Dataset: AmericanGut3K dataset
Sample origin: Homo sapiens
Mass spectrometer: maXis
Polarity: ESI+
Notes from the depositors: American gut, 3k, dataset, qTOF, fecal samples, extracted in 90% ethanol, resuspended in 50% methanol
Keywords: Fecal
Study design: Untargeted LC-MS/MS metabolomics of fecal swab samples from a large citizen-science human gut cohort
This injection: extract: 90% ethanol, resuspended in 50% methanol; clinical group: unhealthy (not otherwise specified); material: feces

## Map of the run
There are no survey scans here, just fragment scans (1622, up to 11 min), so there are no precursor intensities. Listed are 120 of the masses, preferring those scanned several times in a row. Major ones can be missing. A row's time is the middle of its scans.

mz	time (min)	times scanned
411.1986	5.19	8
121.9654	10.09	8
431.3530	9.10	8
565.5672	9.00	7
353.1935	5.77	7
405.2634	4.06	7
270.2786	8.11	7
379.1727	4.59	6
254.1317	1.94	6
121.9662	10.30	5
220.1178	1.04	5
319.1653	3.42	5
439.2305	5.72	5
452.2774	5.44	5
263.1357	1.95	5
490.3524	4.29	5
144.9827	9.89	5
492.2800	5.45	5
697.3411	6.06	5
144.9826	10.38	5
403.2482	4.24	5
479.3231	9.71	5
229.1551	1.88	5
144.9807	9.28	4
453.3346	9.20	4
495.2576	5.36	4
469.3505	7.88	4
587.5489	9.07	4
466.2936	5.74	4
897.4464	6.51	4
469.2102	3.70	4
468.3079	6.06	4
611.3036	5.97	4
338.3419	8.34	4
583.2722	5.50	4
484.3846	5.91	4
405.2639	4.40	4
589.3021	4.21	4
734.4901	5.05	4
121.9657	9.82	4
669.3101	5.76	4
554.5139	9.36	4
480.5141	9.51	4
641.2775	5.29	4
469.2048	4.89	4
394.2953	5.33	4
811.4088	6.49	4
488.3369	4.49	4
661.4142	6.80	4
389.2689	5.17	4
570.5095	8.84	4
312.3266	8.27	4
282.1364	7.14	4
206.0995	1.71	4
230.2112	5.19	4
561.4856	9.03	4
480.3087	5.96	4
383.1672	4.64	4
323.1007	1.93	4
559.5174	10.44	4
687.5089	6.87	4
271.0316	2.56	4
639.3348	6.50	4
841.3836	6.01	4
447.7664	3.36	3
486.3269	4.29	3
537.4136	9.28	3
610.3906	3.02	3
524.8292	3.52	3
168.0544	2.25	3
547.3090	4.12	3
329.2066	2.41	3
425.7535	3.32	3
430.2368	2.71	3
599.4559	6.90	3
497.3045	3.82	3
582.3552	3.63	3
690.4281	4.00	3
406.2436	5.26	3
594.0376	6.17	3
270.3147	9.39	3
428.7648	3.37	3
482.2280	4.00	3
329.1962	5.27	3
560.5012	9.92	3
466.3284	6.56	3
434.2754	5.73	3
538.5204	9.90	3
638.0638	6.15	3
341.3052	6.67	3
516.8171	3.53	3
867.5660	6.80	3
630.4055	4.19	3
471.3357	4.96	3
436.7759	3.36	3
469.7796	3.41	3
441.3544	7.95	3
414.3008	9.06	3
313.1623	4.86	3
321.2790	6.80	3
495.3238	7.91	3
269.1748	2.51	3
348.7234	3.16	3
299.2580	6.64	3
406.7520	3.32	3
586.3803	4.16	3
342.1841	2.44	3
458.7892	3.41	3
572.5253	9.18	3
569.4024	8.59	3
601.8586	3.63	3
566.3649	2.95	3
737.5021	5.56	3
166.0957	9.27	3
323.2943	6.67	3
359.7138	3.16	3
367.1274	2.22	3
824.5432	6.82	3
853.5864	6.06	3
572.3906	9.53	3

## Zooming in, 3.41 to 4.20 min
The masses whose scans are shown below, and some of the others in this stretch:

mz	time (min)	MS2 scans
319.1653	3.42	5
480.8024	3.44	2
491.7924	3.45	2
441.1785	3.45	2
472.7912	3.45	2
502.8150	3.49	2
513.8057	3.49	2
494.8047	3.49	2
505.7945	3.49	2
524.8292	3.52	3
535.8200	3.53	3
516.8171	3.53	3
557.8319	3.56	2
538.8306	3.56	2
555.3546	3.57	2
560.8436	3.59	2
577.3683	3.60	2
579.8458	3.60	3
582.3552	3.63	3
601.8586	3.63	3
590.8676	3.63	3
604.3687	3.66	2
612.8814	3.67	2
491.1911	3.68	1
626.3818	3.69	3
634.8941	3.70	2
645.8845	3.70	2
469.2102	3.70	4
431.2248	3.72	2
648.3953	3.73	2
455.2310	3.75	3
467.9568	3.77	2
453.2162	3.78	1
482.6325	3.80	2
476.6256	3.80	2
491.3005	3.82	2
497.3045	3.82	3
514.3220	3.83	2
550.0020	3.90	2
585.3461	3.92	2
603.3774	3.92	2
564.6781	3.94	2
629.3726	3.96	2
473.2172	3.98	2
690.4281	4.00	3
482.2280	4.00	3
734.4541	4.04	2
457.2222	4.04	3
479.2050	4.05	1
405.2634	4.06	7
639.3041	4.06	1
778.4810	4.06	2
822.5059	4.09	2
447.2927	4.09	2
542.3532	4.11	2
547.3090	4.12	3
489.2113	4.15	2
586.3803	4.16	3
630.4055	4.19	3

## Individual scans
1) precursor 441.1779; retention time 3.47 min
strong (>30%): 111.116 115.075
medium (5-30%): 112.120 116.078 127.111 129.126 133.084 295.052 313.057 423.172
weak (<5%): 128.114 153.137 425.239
Fragments with one fitting formula: 111.116 C8H15+.

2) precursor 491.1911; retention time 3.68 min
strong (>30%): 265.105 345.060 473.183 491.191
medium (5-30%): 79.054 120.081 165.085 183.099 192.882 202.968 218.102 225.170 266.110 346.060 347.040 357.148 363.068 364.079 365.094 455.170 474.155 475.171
Fragments with one fitting formula: 120.081 C8H10N+, 79.054 C6H7+.

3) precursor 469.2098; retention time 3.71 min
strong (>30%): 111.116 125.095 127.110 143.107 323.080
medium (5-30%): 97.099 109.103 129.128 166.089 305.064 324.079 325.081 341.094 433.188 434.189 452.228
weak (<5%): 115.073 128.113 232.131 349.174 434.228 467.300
Precursor loses 2 H2O to 433.188. Fragments with one fitting formula: 143.107 C8H15O2+, 129.128 C8H17O+, 111.116 C8H15+.

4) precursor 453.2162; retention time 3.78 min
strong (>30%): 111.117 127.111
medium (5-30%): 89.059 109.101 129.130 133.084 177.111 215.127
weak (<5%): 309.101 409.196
Fragments with one fitting formula: 111.117 C8H15+, 109.101 C8H13+, 89.059 C4H9O2+.

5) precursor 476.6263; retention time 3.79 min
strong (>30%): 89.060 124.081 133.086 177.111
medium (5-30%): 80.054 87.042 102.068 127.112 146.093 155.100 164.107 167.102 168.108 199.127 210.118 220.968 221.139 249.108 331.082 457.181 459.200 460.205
Fragments with one fitting formula: 133.086 C6H13O3+, 127.112 C8H15O+, 89.060 C4H9O2+.

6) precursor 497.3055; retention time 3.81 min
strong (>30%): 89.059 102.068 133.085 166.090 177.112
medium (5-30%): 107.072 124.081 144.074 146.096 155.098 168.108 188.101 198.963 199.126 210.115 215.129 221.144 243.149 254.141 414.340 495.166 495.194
Fragments with one fitting formula: 146.096 C10H12N+, 89.059 C4H9O2+.

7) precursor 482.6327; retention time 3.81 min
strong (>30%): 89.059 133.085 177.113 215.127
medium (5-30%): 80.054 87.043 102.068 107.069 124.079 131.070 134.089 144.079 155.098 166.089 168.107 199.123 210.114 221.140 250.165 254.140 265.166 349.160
Fragments with one fitting formula: 131.070 C6H11O3+, 107.069 C4H11O3+, 89.059 C4H9O2+, 87.043 C4H7O2+.

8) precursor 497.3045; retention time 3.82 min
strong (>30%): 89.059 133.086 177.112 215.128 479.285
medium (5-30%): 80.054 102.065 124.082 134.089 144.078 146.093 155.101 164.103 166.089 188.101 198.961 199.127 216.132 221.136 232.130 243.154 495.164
Fragments with one fitting formula: 102.065 C3H8N3O+, 89.059 C4H9O2+.

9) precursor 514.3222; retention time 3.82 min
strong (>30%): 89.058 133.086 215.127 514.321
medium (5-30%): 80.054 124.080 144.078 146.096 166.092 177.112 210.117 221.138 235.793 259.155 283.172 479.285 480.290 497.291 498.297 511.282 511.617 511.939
Likely formula C23H44O11 ([M+NH4]+, ion C23H48NO11+).
Chance of each structure for C23H44O11 [M+NH4]+: O=C(O)CCCCCCCC(=O)OCCOCCOCCOCCOCCOCCOCCO (in silico), p=0.18 | other, p=0.82
Annotated peaks: m/z 514.321 precursor | m/z 479.285 C23H43O10+ loss of H2O + NH3 | m/z 259.155 C13H23O5+ | m/z 221.138 C10H21O5+ | m/z 215.127 C11H19O4+ | m/z 177.112 C8H17O4+ | m/z 133.086 C6H13O3+

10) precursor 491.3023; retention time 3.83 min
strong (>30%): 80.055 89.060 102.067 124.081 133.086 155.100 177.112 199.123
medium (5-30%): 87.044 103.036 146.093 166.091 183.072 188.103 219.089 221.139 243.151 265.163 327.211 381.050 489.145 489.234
Tentative composition C28H43O7+. A better scan would help confirm this.
Annotated peaks: m/z 327.211 C25H27+ | m/z 265.163 C12H25O6+ | m/z 87.044 C4H7O2+

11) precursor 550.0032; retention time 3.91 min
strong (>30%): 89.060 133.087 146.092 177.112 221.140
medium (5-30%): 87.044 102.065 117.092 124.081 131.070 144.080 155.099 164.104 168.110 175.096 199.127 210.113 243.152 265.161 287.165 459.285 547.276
Fragments with one fitting formula: 144.080 C10H10N+, 131.070 C6H11O3+, 102.065 C3H8N3O+, 89.060 C4H9O2+, 87.044 C4H7O2+.

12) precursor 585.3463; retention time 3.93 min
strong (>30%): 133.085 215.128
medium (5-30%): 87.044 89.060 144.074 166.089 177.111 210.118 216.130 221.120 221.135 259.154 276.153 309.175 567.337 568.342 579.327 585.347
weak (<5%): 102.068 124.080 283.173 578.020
Likely formula C27H52O13 ([M+H]+, ion C27H53O13+).
Chance of each structure for C27H52O13 [M+H]+: O=C(O)CCCCCCCC(=O)OCCOCCOCCOCCOCCOCCOCCOCCOCCO (in silico), p=0.10 | C#CCOCCOCCOCCOCCOCCOCCOCCOCCOCCOCCOCCOCCO, p=0.06 | other, p=0.84
Annotated peaks: m/z 585.347 precursor | m/z 567.337 C27H51O12+ loss of H2O | m/z 259.154 C13H23O5+ | m/z 215.128 C11H19O4+ | m/z 177.111 C8H17O4+ | m/z 133.085 C6H13O3+ | m/z 89.060 C4H9O2+ | m/z 87.044 C4H7O2+

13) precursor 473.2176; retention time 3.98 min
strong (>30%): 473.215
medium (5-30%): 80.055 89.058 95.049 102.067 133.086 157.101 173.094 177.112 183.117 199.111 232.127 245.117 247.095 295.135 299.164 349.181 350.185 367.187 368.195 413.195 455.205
Tentative composition C26H33O8+.
Chance of each structure for C26H32O8 [M+H]+: CC1=C2CC(=O)OC(c3ccoc3)C2(C)CCC1C1(CC(=O)O)C2COC(=O)CC2OC1(C)C, p=0.14 | deoxylimonoic acid, CC1=C2CC(=O)OC(c3ccoc3)C2(C)CCC1C12COC(=O)CC1OC(C)(C)C2CC(=O)O, p=0.10 | berkeleyacetal A, COC(=O)C12C(=O)C(C)OC3OC(=O)C(C)(CC4C(C)=C5CC(=O)OC(C)(C)C5=CCC41C)C32, p=0.05 | Terretonin A, C=C1CC2C3(C)CCC(=O)C(C)(C)C3=C(O)C(=O)C2(C)C2C(=O)OC(C)(C(=O)OC)C(=O)C12C, p=0.04 | other, p=0.67
Annotated peaks: m/z 473.215 precursor | m/z 455.205 C26H31O7+ loss of H2O | m/z 413.195 C24H29O6+ loss of C2H4O2 | m/z 349.181 C23H25O3+ loss of C3H8O5 | m/z 299.164 C19H23O3+ loss of C7H10O5 | m/z 247.095 C14H15O4+ | m/z 245.117 C15H17O3+ | m/z 199.111 C14H15O+ | m/z 183.117 C14H15+ | m/z 177.112 C8H17O4+ | m/z 157.101 C12H13+ | m/z 133.086 C6H13O3+ | m/z 95.049 C6H7O+

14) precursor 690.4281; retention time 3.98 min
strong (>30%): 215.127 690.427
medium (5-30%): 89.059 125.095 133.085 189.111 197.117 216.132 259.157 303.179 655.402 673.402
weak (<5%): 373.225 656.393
Likely formula C31H60O15 ([M+NH4]+, ion C31H64NO15+).
Chance of each structure for C31H60O15 [M+NH4]+: O=C(O)CCCCCCCC(=O)OCCOCCOCCOCCOCCOCCOCCOCCOCCOCCOCCO (in silico), p=0.19 | other, p=0.81
Annotated peaks: m/z 690.427 precursor | m/z 673.402 C31H61O15+ loss of NH3 | m/z 303.179 C15H27O6+ | m/z 259.157 C16H21NO2+• | m/z 215.127 C11H19O4+ | m/z 197.117 C11H17O3+ | m/z 189.111 C9H17O4+ | m/z 89.059 C4H9O2+

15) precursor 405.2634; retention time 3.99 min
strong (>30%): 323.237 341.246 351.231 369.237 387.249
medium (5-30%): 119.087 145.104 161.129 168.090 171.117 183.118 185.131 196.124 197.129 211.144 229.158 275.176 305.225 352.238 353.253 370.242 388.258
The ion is C24H37O5+.

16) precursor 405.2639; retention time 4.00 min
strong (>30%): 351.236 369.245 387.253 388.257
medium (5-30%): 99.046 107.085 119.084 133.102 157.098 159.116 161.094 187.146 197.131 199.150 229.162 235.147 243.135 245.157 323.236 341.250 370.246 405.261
The ion is C24H37O5+. A better scan would help confirm this.

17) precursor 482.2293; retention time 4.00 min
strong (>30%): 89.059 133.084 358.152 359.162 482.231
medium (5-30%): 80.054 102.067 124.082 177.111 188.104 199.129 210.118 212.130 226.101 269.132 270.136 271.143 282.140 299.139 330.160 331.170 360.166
Likely formula C26H31N3O6 ([M+H]+, ion C26H32N3O6+). A better scan would help confirm this.
Annotated peaks: m/z 482.231 precursor | m/z 358.152 C19H22N2O5+• | m/z 331.170 C23H23O2+ loss of C3H9N3O4 | m/z 330.160 C21H20N3O+ loss of C5H12O5 | m/z 299.139 C17H19N2O3+ loss of C9H13NO3 | m/z 271.143 C16H19N2O2+ | m/z 270.136 C16H18N2O2+• | m/z 269.132 C21H17+ | m/z 212.130 C14H16N2+• | m/z 188.104 C7H14N3O3+ | m/z 102.067 C3H8N3O+

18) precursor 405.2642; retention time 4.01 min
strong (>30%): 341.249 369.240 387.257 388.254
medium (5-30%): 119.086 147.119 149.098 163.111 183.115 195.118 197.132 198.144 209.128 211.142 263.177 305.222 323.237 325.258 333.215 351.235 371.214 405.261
Likely formula C24H36O5 ([M+H]+, ion C24H37O5+).

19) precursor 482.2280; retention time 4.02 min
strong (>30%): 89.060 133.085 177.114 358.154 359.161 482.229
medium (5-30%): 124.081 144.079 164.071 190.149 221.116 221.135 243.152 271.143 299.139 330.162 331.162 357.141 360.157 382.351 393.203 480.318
Likely formula C26H31N3O6 ([M+H]+, ion C26H32N3O6+). A better scan would help confirm this.
Annotated peaks: m/z 482.229 precursor | m/z 359.161 C19H23N2O5+ loss of C7H9NO | m/z 358.154 C24H22O3+• | m/z 357.141 C19H21N2O5+ loss of C7H11NO | m/z 299.139 C17H19N2O3+ loss of C9H13NO3 | m/z 271.143 C16H19N2O2+ | m/z 221.116 C13H17O3+

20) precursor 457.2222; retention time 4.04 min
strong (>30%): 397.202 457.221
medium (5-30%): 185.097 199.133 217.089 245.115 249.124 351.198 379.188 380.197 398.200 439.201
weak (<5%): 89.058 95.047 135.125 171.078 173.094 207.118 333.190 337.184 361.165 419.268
Tentative composition C26H33O7+. A better scan would help confirm this.

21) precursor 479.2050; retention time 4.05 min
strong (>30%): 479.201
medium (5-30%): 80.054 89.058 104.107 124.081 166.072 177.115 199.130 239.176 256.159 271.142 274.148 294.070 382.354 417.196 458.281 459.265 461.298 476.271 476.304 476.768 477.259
Tentative composition C26H32NaO7+. Another ion of the same compound would help confirm this.

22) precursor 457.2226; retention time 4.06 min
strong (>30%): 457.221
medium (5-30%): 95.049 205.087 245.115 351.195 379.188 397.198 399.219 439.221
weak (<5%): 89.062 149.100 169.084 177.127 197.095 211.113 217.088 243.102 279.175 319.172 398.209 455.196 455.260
Tentative composition C26H33O7+.

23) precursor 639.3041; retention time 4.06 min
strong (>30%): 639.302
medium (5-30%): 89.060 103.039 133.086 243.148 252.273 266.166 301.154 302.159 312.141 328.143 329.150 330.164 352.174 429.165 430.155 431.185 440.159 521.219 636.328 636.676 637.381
Fragments with one fitting formula: 103.039 C4H7O3+, 89.060 C4H9O2+.

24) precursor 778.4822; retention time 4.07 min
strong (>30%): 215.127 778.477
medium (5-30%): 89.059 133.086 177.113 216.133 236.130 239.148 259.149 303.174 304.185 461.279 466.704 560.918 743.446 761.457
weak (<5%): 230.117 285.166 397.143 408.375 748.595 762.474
Likely formula C35H68O17 ([M+NH4]+, ion C35H72NO17+). A better scan would help confirm this.
Chance of each structure for C35H68O17 [M+NH4]+: O=C(O)CCCCCCCC(=O)OCCOCCOCCOCCOCCOCCOCCOCCOCCOCCOCCOCCOCCO (in silico), p=0.19 | other, p=0.81
Annotated peaks: m/z 778.477 precursor | m/z 303.174 C22H23O+ | m/z 239.148 C10H23O6+ | m/z 230.117 C14H16NO2+ | m/z 215.127 C11H19O4+ | m/z 133.086 C6H13O3+ | m/z 89.059 C4H9O2+

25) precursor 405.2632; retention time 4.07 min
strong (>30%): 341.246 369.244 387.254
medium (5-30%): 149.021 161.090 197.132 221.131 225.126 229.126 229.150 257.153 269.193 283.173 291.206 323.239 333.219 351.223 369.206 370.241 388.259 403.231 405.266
Likely formula C24H36O5 ([M+H]+, ion C24H37O5+).
Annotated peaks: m/z 405.266 precursor | m/z 387.254 C24H35O4+ loss of H2O | m/z 369.244 C24H33O3+ loss of 2 H2O | m/z 341.246 C23H33O2+ loss of CH2O2 + H2O | m/z 333.219 C24H29O+ | m/z 257.153 C17H21O2+ loss of C7H16O3 | m/z 221.131 C17H17+ | m/z 197.132 C15H17+

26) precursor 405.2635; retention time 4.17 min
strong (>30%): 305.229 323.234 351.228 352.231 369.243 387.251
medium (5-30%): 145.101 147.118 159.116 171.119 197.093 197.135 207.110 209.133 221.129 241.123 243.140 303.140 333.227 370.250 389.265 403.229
The ion is C24H37O5+.

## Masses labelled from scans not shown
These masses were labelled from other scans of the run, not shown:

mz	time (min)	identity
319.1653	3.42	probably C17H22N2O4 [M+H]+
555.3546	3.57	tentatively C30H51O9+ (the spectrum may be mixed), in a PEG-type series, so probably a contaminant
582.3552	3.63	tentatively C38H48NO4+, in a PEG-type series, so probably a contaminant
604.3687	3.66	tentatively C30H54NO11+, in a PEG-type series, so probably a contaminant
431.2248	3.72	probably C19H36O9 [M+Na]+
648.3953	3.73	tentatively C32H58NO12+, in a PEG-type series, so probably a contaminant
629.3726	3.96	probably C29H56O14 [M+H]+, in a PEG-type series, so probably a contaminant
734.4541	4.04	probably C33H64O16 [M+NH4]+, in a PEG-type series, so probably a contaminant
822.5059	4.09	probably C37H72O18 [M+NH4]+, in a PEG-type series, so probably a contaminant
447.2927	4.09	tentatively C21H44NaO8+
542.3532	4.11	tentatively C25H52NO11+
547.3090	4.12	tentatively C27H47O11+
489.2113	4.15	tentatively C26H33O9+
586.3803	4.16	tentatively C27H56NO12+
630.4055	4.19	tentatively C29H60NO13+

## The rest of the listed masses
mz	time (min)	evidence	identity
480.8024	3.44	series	likely a PEG-type polymer or detergent, one of a series 44.026 Da apart in neutral mass
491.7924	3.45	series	likely a PEG-type polymer or detergent, one of a series 44.026 Da apart in neutral mass
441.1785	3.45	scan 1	unknown
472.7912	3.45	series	likely a PEG-type polymer or detergent, one of a series 44.026 Da apart in neutral mass
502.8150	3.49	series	likely a PEG-type polymer or detergent, one of a series 44.026 Da apart in neutral mass
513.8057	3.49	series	likely a PEG-type polymer or detergent, one of a series 44.026 Da apart in neutral mass
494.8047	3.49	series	likely a PEG-type polymer or detergent, one of a series 44.026 Da apart in neutral mass
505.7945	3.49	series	likely a PEG-type polymer or detergent, one of a series 44.026 Da apart in neutral mass
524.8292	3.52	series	likely a PEG-type polymer or detergent, one of a series 44.026 Da apart in neutral mass
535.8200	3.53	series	likely a PEG-type polymer or detergent, one of a series 44.026 Da apart in neutral mass
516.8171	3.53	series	likely a PEG-type polymer or detergent, one of a series 44.026 Da apart in neutral mass
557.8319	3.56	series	likely a PEG-type polymer or detergent, one of a series 44.026 Da apart in neutral mass
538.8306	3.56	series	likely a PEG-type polymer or detergent, one of a series 44.026 Da apart in neutral mass
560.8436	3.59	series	likely a PEG-type polymer or detergent, one of a series 44.026 Da apart in neutral mass
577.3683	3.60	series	likely a PEG-type polymer or detergent, one of a series 44.026 Da apart in neutral mass
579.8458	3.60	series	likely a PEG-type polymer or detergent, one of a series 44.026 Da apart in neutral mass
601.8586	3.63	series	likely a PEG-type polymer or detergent, one of a series 44.026 Da apart in neutral mass
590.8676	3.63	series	likely a PEG-type polymer or detergent, one of a series 44.026 Da apart in neutral mass
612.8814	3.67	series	likely a PEG-type polymer or detergent, one of a series 44.026 Da apart in neutral mass
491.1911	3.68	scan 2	unknown
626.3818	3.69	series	likely a PEG-type polymer or detergent, one of a series 44.026 Da apart in neutral mass
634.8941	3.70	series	likely a PEG-type polymer or detergent, one of a series 44.026 Da apart in neutral mass
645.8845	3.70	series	likely a PEG-type polymer or detergent, one of a series 44.026 Da apart in neutral mass
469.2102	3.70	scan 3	unknown
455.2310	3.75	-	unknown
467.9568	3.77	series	likely a PEG-type polymer or detergent, one of a series 44.026 Da apart in neutral mass
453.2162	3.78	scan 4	unknown
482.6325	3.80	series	likely a PEG-type polymer or detergent, one of a series 44.026 Da apart in neutral mass
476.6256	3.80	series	likely a PEG-type polymer or detergent, one of a series 44.026 Da apart in neutral mass
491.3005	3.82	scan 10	tentatively C28H43O7+, in a PEG-type series, so probably a contaminant
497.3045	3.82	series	likely a PEG-type polymer or detergent, one of a series 44.026 Da apart in neutral mass
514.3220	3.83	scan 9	probably C23H44O11 [M+NH4]+
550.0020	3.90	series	likely a PEG-type polymer or detergent, one of a series 44.026 Da apart in neutral mass
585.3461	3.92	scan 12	probably C27H52O13 [M+H]+, in a PEG-type series, so probably a contaminant
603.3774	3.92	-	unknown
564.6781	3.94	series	likely a PEG-type polymer or detergent, one of a series 44.026 Da apart in neutral mass
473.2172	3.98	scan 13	tentatively C26H33O8+
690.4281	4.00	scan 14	probably C31H60O15 [M+NH4]+, in a PEG-type series, so probably a contaminant
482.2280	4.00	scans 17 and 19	probably C26H31N3O6 [M+H]+
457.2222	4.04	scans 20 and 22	tentatively C26H33O7+
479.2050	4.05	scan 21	tentatively C26H32NaO7+
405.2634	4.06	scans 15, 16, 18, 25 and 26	probably C24H36O5 [M+H]+
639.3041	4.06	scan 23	unknown
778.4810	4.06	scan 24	probably C35H68O17 [M+NH4]+, in a PEG-type series, so probably a contaminant